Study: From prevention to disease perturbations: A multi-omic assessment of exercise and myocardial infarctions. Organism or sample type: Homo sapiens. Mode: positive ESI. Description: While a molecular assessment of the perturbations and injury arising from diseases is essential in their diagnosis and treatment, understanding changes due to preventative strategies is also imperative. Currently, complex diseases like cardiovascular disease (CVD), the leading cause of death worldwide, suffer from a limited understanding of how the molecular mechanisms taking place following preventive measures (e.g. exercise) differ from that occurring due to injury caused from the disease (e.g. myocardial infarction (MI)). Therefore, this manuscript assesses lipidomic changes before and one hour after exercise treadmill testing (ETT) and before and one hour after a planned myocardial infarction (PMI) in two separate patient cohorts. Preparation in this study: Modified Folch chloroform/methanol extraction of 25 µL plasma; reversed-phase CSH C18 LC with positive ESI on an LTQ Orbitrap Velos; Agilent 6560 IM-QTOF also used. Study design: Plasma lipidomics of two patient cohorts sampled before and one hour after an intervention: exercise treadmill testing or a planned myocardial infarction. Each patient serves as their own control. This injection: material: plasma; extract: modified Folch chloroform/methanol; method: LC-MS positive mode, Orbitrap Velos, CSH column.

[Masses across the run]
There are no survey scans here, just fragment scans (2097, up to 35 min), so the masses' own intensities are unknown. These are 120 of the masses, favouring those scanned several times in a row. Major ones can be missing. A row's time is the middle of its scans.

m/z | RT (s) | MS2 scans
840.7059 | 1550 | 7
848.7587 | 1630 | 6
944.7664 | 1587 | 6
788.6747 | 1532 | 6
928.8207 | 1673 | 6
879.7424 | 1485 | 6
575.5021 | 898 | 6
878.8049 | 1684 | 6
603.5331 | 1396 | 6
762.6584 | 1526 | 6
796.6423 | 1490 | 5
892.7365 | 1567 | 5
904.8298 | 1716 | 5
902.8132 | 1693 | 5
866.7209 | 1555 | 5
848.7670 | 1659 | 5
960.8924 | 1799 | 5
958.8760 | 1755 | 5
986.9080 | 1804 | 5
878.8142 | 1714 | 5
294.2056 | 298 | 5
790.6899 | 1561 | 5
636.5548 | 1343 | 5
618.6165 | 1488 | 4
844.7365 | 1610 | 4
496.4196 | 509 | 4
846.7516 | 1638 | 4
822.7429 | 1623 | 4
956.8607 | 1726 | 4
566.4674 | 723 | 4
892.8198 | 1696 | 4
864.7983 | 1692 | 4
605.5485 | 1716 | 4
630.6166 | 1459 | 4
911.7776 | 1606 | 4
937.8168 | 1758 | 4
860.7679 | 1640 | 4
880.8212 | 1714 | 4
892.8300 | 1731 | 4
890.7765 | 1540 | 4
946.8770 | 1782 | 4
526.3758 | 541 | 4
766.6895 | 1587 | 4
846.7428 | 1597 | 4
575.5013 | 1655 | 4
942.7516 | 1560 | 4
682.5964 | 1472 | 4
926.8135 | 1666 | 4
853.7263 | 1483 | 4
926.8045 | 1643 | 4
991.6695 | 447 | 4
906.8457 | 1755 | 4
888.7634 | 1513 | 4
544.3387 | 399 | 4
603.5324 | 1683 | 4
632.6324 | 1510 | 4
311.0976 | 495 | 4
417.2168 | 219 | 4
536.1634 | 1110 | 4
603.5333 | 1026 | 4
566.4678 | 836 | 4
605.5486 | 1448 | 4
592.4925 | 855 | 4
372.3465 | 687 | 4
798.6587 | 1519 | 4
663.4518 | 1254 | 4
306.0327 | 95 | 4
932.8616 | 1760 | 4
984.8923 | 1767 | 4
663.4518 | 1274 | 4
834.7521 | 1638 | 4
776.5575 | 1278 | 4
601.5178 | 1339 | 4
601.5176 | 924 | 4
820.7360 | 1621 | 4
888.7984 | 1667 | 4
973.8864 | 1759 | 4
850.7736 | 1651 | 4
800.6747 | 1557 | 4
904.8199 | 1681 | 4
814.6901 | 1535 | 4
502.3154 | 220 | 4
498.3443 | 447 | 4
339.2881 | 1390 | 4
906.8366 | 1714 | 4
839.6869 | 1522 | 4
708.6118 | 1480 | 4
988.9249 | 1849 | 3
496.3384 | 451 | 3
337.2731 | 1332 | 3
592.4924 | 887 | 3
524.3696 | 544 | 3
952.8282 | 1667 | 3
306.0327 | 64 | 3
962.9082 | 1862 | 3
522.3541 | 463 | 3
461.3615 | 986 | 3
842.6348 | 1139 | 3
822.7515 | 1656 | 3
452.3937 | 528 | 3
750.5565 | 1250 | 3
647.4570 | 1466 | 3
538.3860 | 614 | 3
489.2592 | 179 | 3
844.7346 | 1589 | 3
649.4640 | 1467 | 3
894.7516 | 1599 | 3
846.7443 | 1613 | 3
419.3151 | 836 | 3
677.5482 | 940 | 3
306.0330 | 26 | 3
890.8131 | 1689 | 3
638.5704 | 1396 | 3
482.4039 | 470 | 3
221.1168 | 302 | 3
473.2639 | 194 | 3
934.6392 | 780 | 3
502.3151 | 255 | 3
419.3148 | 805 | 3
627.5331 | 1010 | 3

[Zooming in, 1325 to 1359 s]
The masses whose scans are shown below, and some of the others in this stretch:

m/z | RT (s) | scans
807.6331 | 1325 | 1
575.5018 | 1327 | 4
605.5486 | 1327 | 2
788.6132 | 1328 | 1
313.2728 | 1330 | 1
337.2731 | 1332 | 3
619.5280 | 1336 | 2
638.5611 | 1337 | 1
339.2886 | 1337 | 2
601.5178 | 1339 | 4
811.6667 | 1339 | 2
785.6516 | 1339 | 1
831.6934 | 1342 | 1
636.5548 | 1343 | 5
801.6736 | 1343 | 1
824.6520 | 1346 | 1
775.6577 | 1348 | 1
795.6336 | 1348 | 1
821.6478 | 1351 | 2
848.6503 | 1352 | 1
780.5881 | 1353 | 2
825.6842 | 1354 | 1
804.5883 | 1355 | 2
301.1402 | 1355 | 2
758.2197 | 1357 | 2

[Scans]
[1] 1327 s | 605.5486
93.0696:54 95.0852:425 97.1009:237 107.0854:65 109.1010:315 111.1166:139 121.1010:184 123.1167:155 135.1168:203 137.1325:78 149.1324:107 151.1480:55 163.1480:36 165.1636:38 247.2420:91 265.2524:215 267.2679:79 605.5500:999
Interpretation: Ion formula C39H73O4+; adduct and structure open. Likely class: Glycerolipids.
Peak assignments:
93.0696 = C7H9+
95.0852 = C7H11+
97.1009 = C7H13+
107.0854 = C8H11+
109.1010 = C8H13+
111.1166 = C8H15+
121.1010 = C9H13+
123.1167 = C9H15+
135.1168 = C10H15+
137.1325 = C10H17+
149.1324 = C11H17+
151.1480 = C11H19+
163.1480 = C12H19+
165.1636 = C12H21+
247.2420 = C18H31+
265.2524 = C18H33O+
267.2679 = C18H35O+
605.5500 = C39H73O4+ (precursor)

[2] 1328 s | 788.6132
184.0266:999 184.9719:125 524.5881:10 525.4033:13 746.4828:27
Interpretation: Tentative composition C44H87NO8P+.

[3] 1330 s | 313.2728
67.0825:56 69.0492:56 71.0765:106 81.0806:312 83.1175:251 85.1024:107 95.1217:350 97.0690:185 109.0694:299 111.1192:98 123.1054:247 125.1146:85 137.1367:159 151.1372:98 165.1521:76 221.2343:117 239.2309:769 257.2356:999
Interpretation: Ion formula C19H37O3+; adduct and structure open. A better scan would help confirm this. Much of the strong signal is not assigned to this ion.

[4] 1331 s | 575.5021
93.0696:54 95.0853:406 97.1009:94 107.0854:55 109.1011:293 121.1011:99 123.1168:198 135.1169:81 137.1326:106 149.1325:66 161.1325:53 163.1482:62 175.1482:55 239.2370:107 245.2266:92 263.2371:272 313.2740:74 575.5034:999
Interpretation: Ion formula C37H67O4+; adduct and structure open. Likely class: Glycerolipids.
Peak assignments:
93.0696 = C7H9+
95.0853 = C7H11+
97.1009 = C7H13+
107.0854 = C8H11+
109.1011 = C8H13+
121.1011 = C9H13+
123.1168 = C9H15+
135.1169 = C10H15+
137.1326 = C10H17+
149.1325 = C11H17+
161.1325 = C12H17+
163.1482 = C12H19+
175.1482 = C13H19+
239.2370 = C16H31O+
245.2266 = C18H29+
263.2371 = C18H31O+
313.2740 = C19H37O3+
575.5034 = C37H67O4+ (precursor)

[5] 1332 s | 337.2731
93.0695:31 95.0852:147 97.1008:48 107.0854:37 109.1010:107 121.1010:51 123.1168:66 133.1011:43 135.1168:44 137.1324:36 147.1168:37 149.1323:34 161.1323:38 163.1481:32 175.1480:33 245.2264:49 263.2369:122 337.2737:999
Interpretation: Ion formula C21H37O3+; adduct and structure open.
Peak assignments:
93.0695 = C7H9+
95.0852 = C7H11+
97.1008 = C7H13+
107.0854 = C8H11+
109.1010 = C8H13+
121.1010 = C9H13+
123.1168 = C9H15+
133.1011 = C10H13+
135.1168 = C10H15+
137.1324 = C10H17+
147.1168 = C11H15+ (C10H22O3 lost)
149.1323 = C11H17+ (C10H20O3 lost)
161.1323 = C12H17+ (C9H20O3 lost)
163.1481 = C12H19+ (C9H18O3 lost)
175.1480 = C13H19+ (C8H18O3 lost)
245.2264 = C18H29+ (C3H8O3 lost)
263.2369 = C18H31O+ (C3H6O2 lost)
337.2737 = C21H37O3+ (precursor)

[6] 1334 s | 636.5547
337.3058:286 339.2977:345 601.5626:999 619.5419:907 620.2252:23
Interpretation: Tentative composition C39H74NO5+. A better scan would help confirm this. Much of the strong signal is not assigned to this ion.

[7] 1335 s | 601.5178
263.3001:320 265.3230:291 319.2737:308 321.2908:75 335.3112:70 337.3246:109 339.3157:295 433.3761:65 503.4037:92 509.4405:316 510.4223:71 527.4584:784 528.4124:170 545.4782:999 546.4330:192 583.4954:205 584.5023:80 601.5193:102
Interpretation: Tentative composition C39H69O4+. Much of the strong signal is not assigned to this ion.

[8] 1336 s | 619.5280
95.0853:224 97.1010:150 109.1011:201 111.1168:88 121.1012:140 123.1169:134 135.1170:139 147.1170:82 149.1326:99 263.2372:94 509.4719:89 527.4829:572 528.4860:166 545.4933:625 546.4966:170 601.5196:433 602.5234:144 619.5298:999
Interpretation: Tentative composition C39H71O5+.
Peak assignments:
95.0853 = C7H11+
97.1010 = C7H13+
109.1011 = C8H13+
111.1168 = C8H15+
121.1012 = C9H13+
123.1169 = C9H15+
135.1170 = C10H15+
147.1170 = C11H15+
149.1326 = C11H17+
263.2372 = C18H31O+
509.4719 = C36H61O+
527.4829 = C36H63O2+ (C3H8O3 lost)
545.4933 = C36H65O3+ (C3H6O2 lost)
601.5196 = C39H69O4+ (H2O lost)
619.5298 = C39H71O5+ (precursor)

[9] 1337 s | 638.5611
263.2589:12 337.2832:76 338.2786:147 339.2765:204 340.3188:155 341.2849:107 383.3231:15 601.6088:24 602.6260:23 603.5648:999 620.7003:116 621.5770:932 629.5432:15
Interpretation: Tentative composition C39H74NO5+. The selected precursor is its M+2 isotope peak.

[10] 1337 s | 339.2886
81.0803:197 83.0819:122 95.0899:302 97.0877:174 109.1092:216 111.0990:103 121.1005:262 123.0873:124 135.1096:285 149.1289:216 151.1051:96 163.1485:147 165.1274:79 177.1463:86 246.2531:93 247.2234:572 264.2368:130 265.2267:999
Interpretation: Tentative composition C21H39O3+. Much of the strong signal is not assigned to this ion.

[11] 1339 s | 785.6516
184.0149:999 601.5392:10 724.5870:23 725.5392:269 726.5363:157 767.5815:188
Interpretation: Tentative composition C45H90N2O6P+.
Peak assignments:
184.0149 = C7H7NO3P+

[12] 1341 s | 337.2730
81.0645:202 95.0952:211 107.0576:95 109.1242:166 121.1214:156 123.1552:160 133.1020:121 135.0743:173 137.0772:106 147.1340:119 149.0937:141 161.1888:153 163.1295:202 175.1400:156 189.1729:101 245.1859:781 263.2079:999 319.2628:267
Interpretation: Tentative composition C21H37O3+. Much of the strong signal is not assigned to this ion.

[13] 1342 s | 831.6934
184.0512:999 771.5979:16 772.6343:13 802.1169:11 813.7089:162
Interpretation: Ion C47H96N2O7P+, likely [M+H]+ of C47H95N2O7P; structure open. A better scan would help confirm this.

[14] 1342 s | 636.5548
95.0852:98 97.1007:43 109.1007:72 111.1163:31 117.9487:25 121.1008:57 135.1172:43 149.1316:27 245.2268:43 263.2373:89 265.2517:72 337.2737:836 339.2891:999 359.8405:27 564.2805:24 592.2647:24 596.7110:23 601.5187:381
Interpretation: Lipid: DG 18:1_18:2 (C39H70O5, [M+NH4]+).
Peak assignments:
95.0852 = C7H11+
97.1007 = C7H13+
109.1007 = C8H13+
121.1008 = C9H13+
135.1172 = C10H15+
245.2268 = C18H29+
263.2373 = C18H31O+
265.2517 = C18H33O+
337.2737 = C21H37O3+
339.2891 = C21H39O3+
601.5187 = C39H69O4+ (H2O + NH3 lost)

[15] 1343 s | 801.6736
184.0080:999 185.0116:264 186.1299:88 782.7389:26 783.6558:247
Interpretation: Likely the lipid SM 41:2;O2 (C46H91N2O6P, [M+H]+). The selected precursor is its M+2 isotope peak.

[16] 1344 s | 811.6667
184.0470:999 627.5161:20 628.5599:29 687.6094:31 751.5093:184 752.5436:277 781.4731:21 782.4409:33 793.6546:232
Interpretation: Tentative composition C47H92N2O6P+. A better scan would help confirm this.

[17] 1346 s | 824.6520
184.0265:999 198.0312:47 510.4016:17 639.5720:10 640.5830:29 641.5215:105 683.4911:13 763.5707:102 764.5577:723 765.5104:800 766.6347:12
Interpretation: Ion formula C48H91NO7P+; adduct and structure open. A better scan would help confirm this. Much of the strong signal is not assigned to this ion.

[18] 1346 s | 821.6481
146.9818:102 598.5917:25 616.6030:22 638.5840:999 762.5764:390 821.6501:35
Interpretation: Ion C46H91N2NaO6P+, likely [M+Na]+ of C46H91N2O6P; structure open. Likely class: Sphingolipids.
Peak assignments:
146.9818 = C2H5NaO4P+
762.5764 = C43H82NNaO6P+ (C3H9N lost)
821.6501 = C46H91N2NaO6P+ (precursor)

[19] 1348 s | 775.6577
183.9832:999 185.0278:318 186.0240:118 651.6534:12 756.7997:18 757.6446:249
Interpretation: Tentative composition C44H90N2O6P+. The selected precursor is its M+2 isotope peak.

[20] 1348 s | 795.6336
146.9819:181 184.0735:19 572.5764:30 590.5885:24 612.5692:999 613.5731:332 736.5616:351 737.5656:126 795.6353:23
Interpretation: Ion C44H89N2NaO6P+, likely [M+Na]+ of C44H89N2O6P; structure open. Likely class: Sphingolipids.
Peak assignments:
146.9819 = C2H5NaO4P+
736.5616 = C41H80NNaO6P+ (C3H9N lost)
795.6353 = C44H89N2NaO6P+ (precursor)

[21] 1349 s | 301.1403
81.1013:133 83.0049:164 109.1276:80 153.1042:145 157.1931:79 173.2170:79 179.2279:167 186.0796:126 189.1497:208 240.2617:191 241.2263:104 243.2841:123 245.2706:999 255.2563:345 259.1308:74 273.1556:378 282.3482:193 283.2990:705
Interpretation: Tentative composition C16H22NaO4+. A better scan would help confirm this.

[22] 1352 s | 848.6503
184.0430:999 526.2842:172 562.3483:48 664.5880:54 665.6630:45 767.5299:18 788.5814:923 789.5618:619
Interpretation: Tentative composition C50H91NO7P+. A better scan would help confirm this.

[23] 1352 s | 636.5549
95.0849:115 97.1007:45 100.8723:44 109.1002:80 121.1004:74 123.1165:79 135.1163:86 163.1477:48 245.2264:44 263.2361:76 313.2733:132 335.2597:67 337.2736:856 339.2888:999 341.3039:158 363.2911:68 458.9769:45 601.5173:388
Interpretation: The fragments point to diacylglycerol: DG 18:1_18:2, C39H70O5, [M+NH4]+. Chain lengths come from the fragments; sn-positions and double-bond positions are open.
Peak assignments:
95.0849 = C7H11+
97.1007 = C7H13+
109.1002 = C8H13+
121.1004 = C9H13+
123.1165 = C9H15+
135.1163 = C10H15+
163.1477 = C12H19+
245.2264 = C18H29+
263.2361 = C18H31O+
313.2733 = C19H37O3+
337.2736 = C21H37O3+
339.2888 = C21H39O3+
341.3039 = C21H41O3+
601.5173 = C39H69O4+ (H2O + NH3 lost)

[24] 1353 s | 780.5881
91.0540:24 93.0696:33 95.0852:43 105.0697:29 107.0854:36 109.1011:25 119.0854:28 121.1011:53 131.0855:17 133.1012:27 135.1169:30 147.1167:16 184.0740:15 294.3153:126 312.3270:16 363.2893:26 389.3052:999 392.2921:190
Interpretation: Ion formula C45H83NO7P+; adduct and structure open.
Peak assignments:
95.0852 = C7H11+
121.1011 = C9H13+
294.3153 = C20H40N+
389.3052 = C25H41O3+
392.2921 = C20H43NO4P+

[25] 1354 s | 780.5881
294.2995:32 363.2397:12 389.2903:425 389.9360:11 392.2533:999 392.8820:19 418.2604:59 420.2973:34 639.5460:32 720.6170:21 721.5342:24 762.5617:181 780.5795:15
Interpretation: Ion formula C45H83NO7P+; adduct and structure open. A better scan would help confirm this.

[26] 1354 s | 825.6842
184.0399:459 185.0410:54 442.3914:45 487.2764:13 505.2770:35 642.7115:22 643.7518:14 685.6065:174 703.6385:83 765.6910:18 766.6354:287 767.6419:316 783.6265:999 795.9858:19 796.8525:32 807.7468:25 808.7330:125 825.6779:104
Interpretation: Ion formula C48H94N2O6P+; adduct and structure open. A better scan would help confirm this.

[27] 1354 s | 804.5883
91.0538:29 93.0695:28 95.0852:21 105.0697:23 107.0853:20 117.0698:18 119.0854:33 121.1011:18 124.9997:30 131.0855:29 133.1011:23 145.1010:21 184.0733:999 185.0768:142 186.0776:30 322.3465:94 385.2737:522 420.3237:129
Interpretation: Ion formula C47H83NO7P+; adduct and structure open.
Peak assignments:
184.0733 = C5H15NO4P+
322.3465 = C22H44N+
385.2737 = C25H37O3+
420.3237 = C22H47NO4P+

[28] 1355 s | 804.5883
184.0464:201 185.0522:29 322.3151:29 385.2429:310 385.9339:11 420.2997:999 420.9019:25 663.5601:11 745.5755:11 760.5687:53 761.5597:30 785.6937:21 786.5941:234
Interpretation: Ion formula C47H83NO7P+; adduct and structure open. A better scan would help confirm this.

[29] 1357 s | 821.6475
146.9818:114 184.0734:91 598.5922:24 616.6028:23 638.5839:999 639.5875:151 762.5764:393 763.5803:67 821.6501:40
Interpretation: Ion C46H91N2NaO6P+, likely [M+Na]+ of C46H91N2O6P; structure open. Likely class: Sphingolipids.
Peak assignments:
146.9818 = C2H5NaO4P+
762.5764 = C43H82NNaO6P+ (C3H9N lost)
821.6501 = C46H91N2NaO6P+ (precursor)

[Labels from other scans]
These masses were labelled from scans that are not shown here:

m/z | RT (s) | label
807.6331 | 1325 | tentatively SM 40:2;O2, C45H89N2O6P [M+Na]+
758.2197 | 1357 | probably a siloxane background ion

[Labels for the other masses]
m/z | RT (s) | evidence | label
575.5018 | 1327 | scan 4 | C37H67O4+
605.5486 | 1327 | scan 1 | C39H73O4+
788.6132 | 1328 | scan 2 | tentatively C44H87NO8P+
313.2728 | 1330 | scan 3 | probably C19H37O3+ (the spectrum may be mixed)
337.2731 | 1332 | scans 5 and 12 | C21H37O3+
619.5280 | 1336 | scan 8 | tentatively C39H71O5+
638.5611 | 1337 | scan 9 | perhaps an isotope peak of C39H74NO5+
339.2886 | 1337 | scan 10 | tentatively C21H39O3+ (the spectrum may be mixed)
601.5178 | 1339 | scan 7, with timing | probably [M+H-H2O]+ of the molecule that gives 636.5548 (DG 18:1_18:2)
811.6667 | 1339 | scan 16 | tentatively C47H92N2O6P+
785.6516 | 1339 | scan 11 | tentatively C45H90N2O6P+
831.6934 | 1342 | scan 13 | probably C47H95N2O7P [M+H]+
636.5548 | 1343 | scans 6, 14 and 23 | DG 18:1_18:2, C39H70O5 [M+NH4]+
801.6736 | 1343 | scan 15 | perhaps an isotope peak of C46H92N2O6P+
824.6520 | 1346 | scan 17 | probably C48H91NO7P+ (the spectrum may be mixed)
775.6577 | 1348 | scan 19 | perhaps an isotope peak of C44H90N2O6P+
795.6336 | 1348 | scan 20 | probably C44H89N2O6P [M+Na]+
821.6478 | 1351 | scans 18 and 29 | probably C46H91N2O6P [M+Na]+
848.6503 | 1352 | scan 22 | tentatively C50H91NO7P+
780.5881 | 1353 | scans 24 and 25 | C45H83NO7P+
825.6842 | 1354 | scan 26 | probably C48H94N2O6P+
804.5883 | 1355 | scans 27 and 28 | C47H83NO7P+
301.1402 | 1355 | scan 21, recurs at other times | tentatively C16H22NaO4+ (perhaps background, or a peak's tail)

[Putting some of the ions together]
- At 1343 s, 2 masses probably come from one molecule, DG 18:1_18:2 (C39H70O5): 636.5548 [M+NH4]+ and 601.5178 [M+H-H2O]+.